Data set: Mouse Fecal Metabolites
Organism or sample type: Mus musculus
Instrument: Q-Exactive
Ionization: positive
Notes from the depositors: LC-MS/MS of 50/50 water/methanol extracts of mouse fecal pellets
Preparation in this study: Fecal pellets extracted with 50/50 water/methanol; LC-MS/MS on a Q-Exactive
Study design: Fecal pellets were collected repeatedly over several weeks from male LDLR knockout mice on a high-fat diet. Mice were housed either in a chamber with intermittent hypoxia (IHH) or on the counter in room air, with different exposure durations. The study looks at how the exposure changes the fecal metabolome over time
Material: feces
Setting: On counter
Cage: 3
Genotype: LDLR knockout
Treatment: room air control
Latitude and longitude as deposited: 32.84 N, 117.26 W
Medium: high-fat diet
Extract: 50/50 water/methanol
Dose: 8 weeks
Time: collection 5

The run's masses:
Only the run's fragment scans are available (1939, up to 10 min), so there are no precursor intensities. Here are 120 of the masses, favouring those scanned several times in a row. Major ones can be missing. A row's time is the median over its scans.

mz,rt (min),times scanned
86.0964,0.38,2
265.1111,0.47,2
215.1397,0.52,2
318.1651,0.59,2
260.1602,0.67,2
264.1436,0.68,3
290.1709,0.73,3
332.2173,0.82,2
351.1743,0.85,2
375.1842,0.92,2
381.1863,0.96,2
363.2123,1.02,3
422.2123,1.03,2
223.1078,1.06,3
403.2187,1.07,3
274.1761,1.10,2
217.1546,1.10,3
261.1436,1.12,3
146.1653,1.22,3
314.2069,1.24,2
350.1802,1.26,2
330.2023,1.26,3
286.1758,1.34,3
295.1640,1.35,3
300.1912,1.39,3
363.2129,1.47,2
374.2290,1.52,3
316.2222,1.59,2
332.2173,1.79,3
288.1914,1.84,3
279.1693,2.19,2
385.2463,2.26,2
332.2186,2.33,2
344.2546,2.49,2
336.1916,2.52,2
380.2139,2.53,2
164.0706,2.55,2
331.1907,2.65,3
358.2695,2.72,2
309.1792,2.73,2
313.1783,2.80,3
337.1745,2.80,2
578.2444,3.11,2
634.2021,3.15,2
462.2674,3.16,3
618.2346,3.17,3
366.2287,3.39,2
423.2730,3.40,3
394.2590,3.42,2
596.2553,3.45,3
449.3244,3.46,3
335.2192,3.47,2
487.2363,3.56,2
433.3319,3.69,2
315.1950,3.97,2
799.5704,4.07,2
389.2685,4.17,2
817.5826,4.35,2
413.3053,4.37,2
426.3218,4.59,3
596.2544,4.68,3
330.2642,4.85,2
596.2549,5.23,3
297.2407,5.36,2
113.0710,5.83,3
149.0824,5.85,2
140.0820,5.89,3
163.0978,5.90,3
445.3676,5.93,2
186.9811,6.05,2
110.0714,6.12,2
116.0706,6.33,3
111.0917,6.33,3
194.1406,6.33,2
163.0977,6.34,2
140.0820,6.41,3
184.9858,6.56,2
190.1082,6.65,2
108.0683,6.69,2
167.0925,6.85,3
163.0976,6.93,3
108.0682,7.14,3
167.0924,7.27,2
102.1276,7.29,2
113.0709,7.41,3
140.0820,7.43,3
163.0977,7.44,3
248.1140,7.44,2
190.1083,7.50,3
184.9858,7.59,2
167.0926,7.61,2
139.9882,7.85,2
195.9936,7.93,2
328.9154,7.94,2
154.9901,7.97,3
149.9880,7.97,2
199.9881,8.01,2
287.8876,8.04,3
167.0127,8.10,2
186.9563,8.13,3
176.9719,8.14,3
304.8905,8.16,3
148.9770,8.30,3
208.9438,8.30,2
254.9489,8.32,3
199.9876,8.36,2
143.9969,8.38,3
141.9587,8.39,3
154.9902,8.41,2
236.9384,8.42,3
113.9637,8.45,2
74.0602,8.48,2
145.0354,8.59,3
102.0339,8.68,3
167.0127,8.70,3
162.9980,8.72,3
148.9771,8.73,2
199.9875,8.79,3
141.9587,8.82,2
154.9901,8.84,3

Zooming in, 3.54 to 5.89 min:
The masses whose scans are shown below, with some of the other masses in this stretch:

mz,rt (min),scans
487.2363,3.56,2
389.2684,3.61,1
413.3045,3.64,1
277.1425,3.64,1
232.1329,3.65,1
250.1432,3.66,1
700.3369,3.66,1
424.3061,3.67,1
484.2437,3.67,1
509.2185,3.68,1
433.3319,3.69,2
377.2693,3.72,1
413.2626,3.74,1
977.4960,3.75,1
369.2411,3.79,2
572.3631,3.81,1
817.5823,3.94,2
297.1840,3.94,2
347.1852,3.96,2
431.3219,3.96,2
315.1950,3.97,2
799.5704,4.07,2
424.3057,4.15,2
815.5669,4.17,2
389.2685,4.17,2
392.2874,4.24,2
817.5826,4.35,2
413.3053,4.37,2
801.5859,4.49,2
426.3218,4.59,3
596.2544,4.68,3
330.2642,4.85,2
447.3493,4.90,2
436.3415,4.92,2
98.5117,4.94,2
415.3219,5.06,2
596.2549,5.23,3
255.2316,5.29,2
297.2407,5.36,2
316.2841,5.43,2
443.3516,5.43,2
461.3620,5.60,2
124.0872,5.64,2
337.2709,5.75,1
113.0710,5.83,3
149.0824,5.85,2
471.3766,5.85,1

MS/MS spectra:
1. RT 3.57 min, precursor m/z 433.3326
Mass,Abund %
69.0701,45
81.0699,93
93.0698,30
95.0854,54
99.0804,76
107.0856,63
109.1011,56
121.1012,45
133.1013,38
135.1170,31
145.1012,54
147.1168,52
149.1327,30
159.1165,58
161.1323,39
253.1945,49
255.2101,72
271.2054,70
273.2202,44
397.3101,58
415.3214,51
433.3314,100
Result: The ion is C27H45O4+.
Peak formulas, by exact mass: 433.3314: precursor; 415.3214: C27H43O3+ (loss of H2O); 397.3101: C27H41O2+ (loss of 2 H2O); 273.2202: C19H29O+; 271.2054: C19H27O+; 255.2101: C19H27+; 161.1323: C12H17+; 159.1165: C12H15+; 149.1327: C11H17+; 147.1168: C11H15+; 145.1012: C11H13+; 135.1170: C10H15+; 133.1013: C10H13+; 121.1012: C9H13+; 109.1011: C8H13+; 107.0856: C8H11+; 99.0804: C6H11O+; 95.0854: C7H11+; 93.0698: C7H9+; 81.0699: C6H9+; 69.0701: C5H9+

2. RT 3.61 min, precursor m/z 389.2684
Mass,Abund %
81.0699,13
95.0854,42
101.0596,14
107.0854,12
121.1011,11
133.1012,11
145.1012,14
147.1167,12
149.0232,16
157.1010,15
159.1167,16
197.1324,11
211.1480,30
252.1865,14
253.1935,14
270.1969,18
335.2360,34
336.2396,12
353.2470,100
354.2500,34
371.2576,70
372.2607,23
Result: The ion is C24H37O4+. May be an in-source fragment.
Peak formulas, by exact mass: 371.2576: C24H35O3+ (loss of H2O); 353.2470: C24H33O2+ (loss of 2 H2O); 335.2360: C24H31O+ (loss of 3 H2O); 270.1969: C19H26O+•; 252.1865: C19H24+•; 211.1480: C16H19+; 197.1324: C15H17+; 159.1167: C12H15+; 157.1010: C12H13+; 149.0232: C8H5O3+; 147.1167: C11H15+; 145.1012: C11H13+; 133.1012: C10H13+; 121.1011: C9H13+; 107.0854: C8H11+; 101.0596: C5H9O2+; 95.0854: C7H11+; 81.0699: C6H9+

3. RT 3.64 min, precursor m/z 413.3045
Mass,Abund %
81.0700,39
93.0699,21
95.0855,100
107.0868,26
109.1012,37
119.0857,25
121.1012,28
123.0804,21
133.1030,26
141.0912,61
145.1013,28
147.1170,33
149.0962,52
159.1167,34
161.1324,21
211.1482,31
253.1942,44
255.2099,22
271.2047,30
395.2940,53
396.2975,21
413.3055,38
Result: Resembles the [M+H-H2O]+ spectrum of 9-acetyl-17-hydroxy-10,14-dimethyl-20-oxahexacyclo[11.9.0.0<2,10>.0<4,9>.0<14, 19>.0<19,21>]docosane (CC(=O)C12CCCCC1CC1C3CC4OC45CC(O)CCC5(C)C3CCC12C, m/z 369.2788); the precursor differs by +C2H4O. Ion formula C27H41O3+. The link is tentative.
Peak formulas, by exact mass: 413.3055: precursor; 395.2940: C27H39O2+ (loss of H2O); 271.2047: C19H27O+; 211.1482: C16H19+; 161.1324: C12H17+; 159.1167: C12H15+; 149.0962: C10H13O+; 147.1170: C11H15+; 145.1013: C11H13+; 123.0804: C8H11O+; 121.1012: C9H13+; 119.0857: C9H11+; 109.1012: C8H13+; 95.0855: C7H11+; 93.0699: C7H9+; 81.0700: C6H9+

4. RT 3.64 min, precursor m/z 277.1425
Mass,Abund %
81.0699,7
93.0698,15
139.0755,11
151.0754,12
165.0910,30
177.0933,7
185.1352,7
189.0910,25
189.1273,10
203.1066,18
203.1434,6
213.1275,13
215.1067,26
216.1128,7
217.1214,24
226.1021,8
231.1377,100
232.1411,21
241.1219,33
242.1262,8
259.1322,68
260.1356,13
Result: The ion is C16H21O4+.
Peak formulas, by exact mass: 259.1322: C16H19O3+ (loss of H2O); 241.1219: C16H17O2+ (loss of 2 H2O); 231.1377: C15H19O2+ (loss of CH2O2); 217.1214: C14H17O2+ (loss of C2H4O2); 215.1067: C14H15O2+ (loss of C2H6O2); 213.1275: C15H17O+ (loss of CH2O2 + H2O); 203.1434: C14H19O+ (loss of C2H2O3); 203.1066: C13H15O2+ (loss of C3H6O2); 189.1273: C13H17O+ (loss of C3H4O3); 189.0910: C12H13O2+ (loss of C4H8O2); 165.0910: C10H13O2+; 151.0754: C9H11O2+; 139.0755: C8H11O2+; 93.0698: C7H9+; 81.0699: C6H9+
Possible structures (probability): CC1=C(C)C(=O)C(CCC2(C)CCC(=O)O2)=C(C)C1=O as [M+H]+ 0.17; Tocopheronic acid, CC1=C(C)C(=O)C(CCC(C)(O)CCC(=O)O)=C(C)C1=O as [M+H-H2O]+ 0.11; CC(=CCC1=C(C)C(=O)C(C)=C(C)C1=O)CCC(=O)O as [M+H]+ 0.09; not listed 0.63

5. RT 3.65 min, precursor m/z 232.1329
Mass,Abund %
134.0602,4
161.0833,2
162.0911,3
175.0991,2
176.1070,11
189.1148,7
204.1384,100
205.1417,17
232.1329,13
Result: The ion is C14H18NO2+.
Peak formulas, by exact mass: 232.1329: precursor; 204.1384: C13H18NO+ (loss of CO); 176.1070: C11H14NO+ (loss of C3H4O)

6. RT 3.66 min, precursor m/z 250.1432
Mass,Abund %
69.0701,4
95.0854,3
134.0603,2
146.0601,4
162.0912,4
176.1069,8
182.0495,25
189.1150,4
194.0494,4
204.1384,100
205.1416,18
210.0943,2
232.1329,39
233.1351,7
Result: The ion is C14H20NO3+.
Peak formulas, by exact mass: 232.1329: C14H18NO2+ (loss of H2O); 204.1384: C13H18NO+ (loss of CH2O2); 176.1069: C11H14NO+ (loss of C3H6O2); 69.0701: C5H9+

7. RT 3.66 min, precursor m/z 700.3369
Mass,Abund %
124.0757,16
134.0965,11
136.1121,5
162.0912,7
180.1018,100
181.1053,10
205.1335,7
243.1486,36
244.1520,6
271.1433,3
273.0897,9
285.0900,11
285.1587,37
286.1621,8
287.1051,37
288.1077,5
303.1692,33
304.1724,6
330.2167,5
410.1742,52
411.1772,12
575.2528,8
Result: C35H50N5O8S+; most likely C35H49N5O8S as [M+H]+. No structure assigned. Class: Tetrapyrroles and derivatives.
Peak formulas, by exact mass: 575.2528: C28H39N4O7S+; 410.1742: C19H28N3O5S+; 330.2167: C19H28N3O2+; 243.1486: C15H19N2O+; 205.1335: C12H17N2O+; 180.1018: C10H14NO2+; 162.0912: C10H12NO+; 136.1121: C9H14N+; 134.0965: C9H12N+; 124.0757: C7H10NO+
Possible structures for C35H49N5O8S [M+H]+ (probability): CCC1=C(C)C(Cc2[nH]c(Cc3[nH]c(CC4NC(=O)C(C)=C4CC)c(C)c3CCC(=O)O)c(CCC(=O)NCCS(=O)(=O)O)c2C)NC1=O (in silico) 0.06; CCC1=C(C)C(Cc2[nH]c(Cc3[nH]c(CC4NC(=O)C(C)=C4CC)c(C)c3CCC(=O)NCCS(=O)(=O)O)c(CCC(=O)O)c2C)NC1=O (in silico) 0.05; not listed 0.89

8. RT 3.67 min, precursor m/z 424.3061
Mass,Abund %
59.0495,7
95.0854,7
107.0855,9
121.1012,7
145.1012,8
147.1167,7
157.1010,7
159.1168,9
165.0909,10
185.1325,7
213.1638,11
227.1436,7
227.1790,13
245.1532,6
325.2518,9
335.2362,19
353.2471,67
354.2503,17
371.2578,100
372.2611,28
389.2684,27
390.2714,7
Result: Likely 3-alpha-7-beta-12-keto, CC(CCC(=O)O)C1CCC2C3C(O)CC4CC(O)CCC4(C)C3CC(=O)C12C or a close isomer (C24H38O5, [M+NH4]+). Class: Steroids and steroid derivatives.
Peak formulas, by exact mass: 389.2684: C24H37O4+ (loss of H2O + NH3); 371.2578: C24H35O3+ (loss of 2 H2O + NH3); 353.2471: C24H33O2+; 335.2362: C24H31O+; 325.2518: C23H33O+; 227.1790: C17H23+; 227.1436: C16H19O+; 213.1638: C16H21+; 185.1325: C14H17+; 165.0909: C10H13O2+; 159.1168: C12H15+; 157.1010: C12H13+; 147.1167: C11H15+; 145.1012: C11H13+; 121.1012: C9H13+; 107.0855: C8H11+; 95.0854: C7H11+; 59.0495: C3H7O+
Possible structures for C24H38O5 [M+NH4]+ (probability): 3-alpha-7-beta-12-keto, CC(CCC(=O)O)C1CCC2C3C(O)CC4CC(O)CCC4(C)C3CC(=O)C12C 0.47; CC(CCC(=O)O)C1CCC2C3C(=O)C(O)C4CC(O)CCC4(C)C3CCC12C 0.05; 3alpha,12beta-Dihydroxy-11-oxo-5beta-cholan-24-oic Acid, CC(CCC(=O)O)C1CCC2C3CCC4CC(O)CCC4(C)C3C(=O)C(O)C12C 0.04; CC(CCC(=O)O)C1CCC2C3OC(=O)CC4CC(O)CCC4(C)C3CCC12C 0.03; CC(CCC(=O)O)C1CC(=O)C2C3CCC4CC(O)CCC4(C)C3CC(O)C12C 0.03; not listed 0.38

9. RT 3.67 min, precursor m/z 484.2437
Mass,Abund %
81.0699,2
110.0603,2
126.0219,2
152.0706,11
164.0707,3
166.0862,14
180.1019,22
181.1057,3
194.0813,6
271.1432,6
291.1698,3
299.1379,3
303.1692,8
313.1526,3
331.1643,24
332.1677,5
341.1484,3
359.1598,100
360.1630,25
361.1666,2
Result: C26H34N3O6+; most likely C26H33N3O6 as [M+H]+. No structure assigned. Class: Tetrapyrroles and derivatives.
Peak formulas, by exact mass: 359.1598: C19H23N2O5+; 331.1643: C18H23N2O4+; 303.1692: C17H23N2O3+; 271.1432: C16H19N2O2+; 194.0813: C10H12NO3+; 180.1019: C10H14NO2+; 166.0862: C9H12NO2+; 152.0706: C8H10NO2+

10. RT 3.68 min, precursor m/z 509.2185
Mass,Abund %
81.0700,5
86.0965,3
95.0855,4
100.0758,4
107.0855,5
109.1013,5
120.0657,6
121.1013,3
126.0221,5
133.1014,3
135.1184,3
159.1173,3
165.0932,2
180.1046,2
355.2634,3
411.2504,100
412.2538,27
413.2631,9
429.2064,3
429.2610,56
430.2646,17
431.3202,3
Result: C24H38NaO8S+; most likely C24H38O8S as [M+Na]+. No structure assigned.
Peak formulas, by exact mass: 429.2610: C24H38NaO5+ (loss of SO3); 411.2504: C24H36NaO4+ (loss of H2O4S); 109.1013: C8H13+; 107.0855: C8H11+; 95.0855: C7H11+; 81.0700: C6H9+
Possible structures for C24H38O8S [M+Na]+ (probability): CC(CCC(=O)O)C1CCC2C3C(O)CC4CC(OS(=O)(=O)O)CCC4(C)C3CC(=O)C12C (in silico) 0.13; CC(CCC(=O)O)C1CCC2C3C(OS(=O)(=O)O)CC4CC(=O)CCC4(C)C3CC(O)C12C 0.13; CC(CCC(=O)O)C1CCC2C3C(=O)CC4CC(O)CCC4(C)C3CC(OS(=O)(=O)O)C12C (in silico) 0.03; not listed 0.71

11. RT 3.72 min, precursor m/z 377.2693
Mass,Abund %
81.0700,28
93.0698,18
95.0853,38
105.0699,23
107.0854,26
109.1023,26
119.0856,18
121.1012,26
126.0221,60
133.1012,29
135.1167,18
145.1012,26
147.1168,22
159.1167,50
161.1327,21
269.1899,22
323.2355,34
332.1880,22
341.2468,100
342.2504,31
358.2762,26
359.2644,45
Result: Tentative composition C23H37O4+.
Peak formulas, by exact mass: 341.2468: C23H33O2+ (loss of 2 H2O); 323.2355: C23H31O+ (loss of 3 H2O); 161.1327: C12H17+; 159.1167: C12H15+; 147.1168: C11H15+; 145.1012: C11H13+; 135.1167: C10H15+; 133.1012: C10H13+; 121.1012: C9H13+; 119.0856: C9H11+; 107.0854: C8H11+; 105.0699: C8H9+; 95.0853: C7H11+; 93.0698: C7H9+; 81.0700: C6H9+

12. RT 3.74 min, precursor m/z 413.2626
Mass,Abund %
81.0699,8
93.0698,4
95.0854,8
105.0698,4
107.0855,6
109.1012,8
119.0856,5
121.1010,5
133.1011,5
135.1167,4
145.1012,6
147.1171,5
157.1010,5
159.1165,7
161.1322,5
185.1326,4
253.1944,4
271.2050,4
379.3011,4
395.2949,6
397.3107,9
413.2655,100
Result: C24H38NaO4+; most likely C24H38O4 as [M+Na]+. No structure assigned. Class: Steroids and steroid derivatives.
Peak formulas, by exact mass: 413.2655: precursor; 253.1944: C19H25+; 185.1326: C14H17+; 161.1322: C12H17+; 159.1165: C12H15+; 157.1010: C12H13+; 147.1171: C11H15+; 145.1012: C11H13+; 135.1167: C10H15+; 133.1011: C10H13+; 121.1010: C9H13+; 119.0856: C9H11+; 109.1012: C8H13+; 107.0855: C8H11+; 105.0698: C8H9+; 95.0854: C7H11+; 93.0698: C7H9+; 81.0699: C6H9+
Possible structures for C24H38O4 [M+Na]+ (probability): Apocholic acid, CC(CCC(=O)O)C1CCC2=C3CCC4CC(O)CCC4(C)C3CC(O)C21C 0.18; CC(CCC(=O)O)C1CCC2C3CC(=O)C4CC(O)CCC4(C)C3CCC12C 0.10; 3a,7k-chenodeoxy-cholic-acid, CC(CCC(=O)O)C1CCC2C3C(=O)CC4CC(O)CCC4(C)C3CCC12C 0.08; 3beta-Hydroxy-11-oxo-5beta-cholan-24-oic Acid, CC(CCC(=O)O)C1CCC2C3CCC4CC(O)CCC4(C)C3C(=O)CC12C 0.03; not listed 0.61

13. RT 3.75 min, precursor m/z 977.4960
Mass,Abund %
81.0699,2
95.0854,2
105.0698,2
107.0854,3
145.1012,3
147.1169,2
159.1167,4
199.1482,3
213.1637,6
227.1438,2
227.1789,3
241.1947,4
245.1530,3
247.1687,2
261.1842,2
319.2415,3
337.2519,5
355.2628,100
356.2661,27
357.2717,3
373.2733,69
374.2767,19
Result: The ion is C48H81O16S2+.
Peak formulas, by exact mass: 373.2733: C24H37O3+; 355.2628: C24H35O2+; 337.2519: C24H33O+; 213.1637: C16H21+
Possible structures for C24H40O8S [2M+H]+ (probability): Cholic acid 3-sulfate, CC(CCC(=O)O)C1CCC2C3C(O)CC4CC(OS(=O)(=O)O)CCC4(C)C3CC(O)C12C 0.13; not listed 0.87

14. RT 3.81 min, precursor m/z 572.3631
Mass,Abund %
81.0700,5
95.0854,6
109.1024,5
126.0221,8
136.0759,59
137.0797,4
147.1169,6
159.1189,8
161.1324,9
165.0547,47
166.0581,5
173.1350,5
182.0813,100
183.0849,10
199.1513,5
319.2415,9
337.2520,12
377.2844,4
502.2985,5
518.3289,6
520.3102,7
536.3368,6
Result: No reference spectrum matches. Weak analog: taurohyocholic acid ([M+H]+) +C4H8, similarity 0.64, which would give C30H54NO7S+. No formula scored well. By mass alone: 161.1324 C12H17+, 147.1169 C11H15+, 95.0854 C7H11+, 81.0700 C6H9+.

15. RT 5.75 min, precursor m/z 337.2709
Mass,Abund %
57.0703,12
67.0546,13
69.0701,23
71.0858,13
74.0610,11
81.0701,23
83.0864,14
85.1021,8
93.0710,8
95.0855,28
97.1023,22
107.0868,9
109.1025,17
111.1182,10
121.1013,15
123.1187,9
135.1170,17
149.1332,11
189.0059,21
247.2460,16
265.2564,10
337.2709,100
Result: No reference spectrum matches. No formula scored well. By mass alone: 135.1170 C10H15+, 121.1013 C9H13+, 95.0855 C7H11+, 85.1021 C6H13+, 83.0864 C6H11+, 81.0701 C6H9+, 74.0610 C3H8NO+, 71.0858 C5H11+, 69.0701 C5H9+, 67.0546 C5H7+, 57.0703 C4H9+.

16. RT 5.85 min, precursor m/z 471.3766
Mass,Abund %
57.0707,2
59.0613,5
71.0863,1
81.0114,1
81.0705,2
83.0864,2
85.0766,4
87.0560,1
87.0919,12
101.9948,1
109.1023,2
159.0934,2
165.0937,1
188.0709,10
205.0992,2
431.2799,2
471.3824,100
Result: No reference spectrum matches. No formula scored well. By mass alone: 87.0919 C4H11N2+, 87.0560 C3H7N2O+, 85.0766 C4H9N2+, 83.0864 C6H11+, 81.0705 C6H9+, 71.0863 C5H11+, 59.0613 C2H7N2+, 57.0707 C4H9+.

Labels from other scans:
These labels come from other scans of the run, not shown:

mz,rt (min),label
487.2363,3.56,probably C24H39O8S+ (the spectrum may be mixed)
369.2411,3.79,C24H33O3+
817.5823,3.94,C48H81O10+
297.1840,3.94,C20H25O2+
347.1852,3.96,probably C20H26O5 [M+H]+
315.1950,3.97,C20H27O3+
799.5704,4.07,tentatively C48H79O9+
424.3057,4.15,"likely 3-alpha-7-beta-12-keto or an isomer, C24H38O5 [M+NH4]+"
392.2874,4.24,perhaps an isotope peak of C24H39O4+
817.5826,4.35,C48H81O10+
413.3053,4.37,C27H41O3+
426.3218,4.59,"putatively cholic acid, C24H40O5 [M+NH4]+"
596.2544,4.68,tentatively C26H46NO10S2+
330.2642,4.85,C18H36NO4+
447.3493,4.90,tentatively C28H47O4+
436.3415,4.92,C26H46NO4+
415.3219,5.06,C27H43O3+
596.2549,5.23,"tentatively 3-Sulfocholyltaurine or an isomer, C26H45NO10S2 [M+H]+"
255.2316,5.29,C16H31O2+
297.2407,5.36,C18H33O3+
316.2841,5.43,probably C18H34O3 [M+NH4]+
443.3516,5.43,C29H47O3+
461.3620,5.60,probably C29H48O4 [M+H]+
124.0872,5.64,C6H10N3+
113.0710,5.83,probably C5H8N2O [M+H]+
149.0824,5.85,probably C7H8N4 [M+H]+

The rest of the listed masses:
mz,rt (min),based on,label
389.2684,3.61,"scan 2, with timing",probably [M+H-H2O]+ of the molecule that gives 424.3061 (likely 3-alpha-7-beta-12-keto or an isomer)
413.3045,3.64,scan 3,C27H41O3+
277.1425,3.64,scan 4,C16H21O4+
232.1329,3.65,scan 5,C14H18NO2+
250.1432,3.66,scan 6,C14H20NO3+
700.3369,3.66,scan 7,probably C35H49N5O8S [M+H]+
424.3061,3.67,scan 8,"likely 3-alpha-7-beta-12-keto or an isomer, C24H38O5 [M+NH4]+"
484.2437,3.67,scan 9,probably C26H33N3O6 [M+H]+
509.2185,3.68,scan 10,probably C24H38O8S [M+Na]+
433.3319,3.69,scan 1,C27H45O4+
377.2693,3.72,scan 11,tentatively C23H37O4+
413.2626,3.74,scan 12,probably C24H38O4 [M+Na]+
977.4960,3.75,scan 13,C48H81O16S2+
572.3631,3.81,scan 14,not assigned
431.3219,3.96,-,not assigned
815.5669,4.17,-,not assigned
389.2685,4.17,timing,probably [M+H-H2O]+ of the molecule that gives 424.3057 (likely 3-alpha-7-beta-12-keto or an isomer)
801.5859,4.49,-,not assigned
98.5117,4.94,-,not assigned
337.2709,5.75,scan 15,not assigned
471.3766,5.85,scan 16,not assigned

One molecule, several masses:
- At 3.67 min, 2 masses probably come from one molecule, likely 3-alpha-7-beta-12-keto or an isomer (C24H38O5): 424.3061 [M+NH4]+ and 389.2684 [M+H-H2O]+.
- At 4.15 min, 2 masses probably come from one molecule, likely 3-alpha-7-beta-12-keto or an isomer (C24H38O5): 424.3057 [M+NH4]+ and 389.2685 [M+H-H2O]+.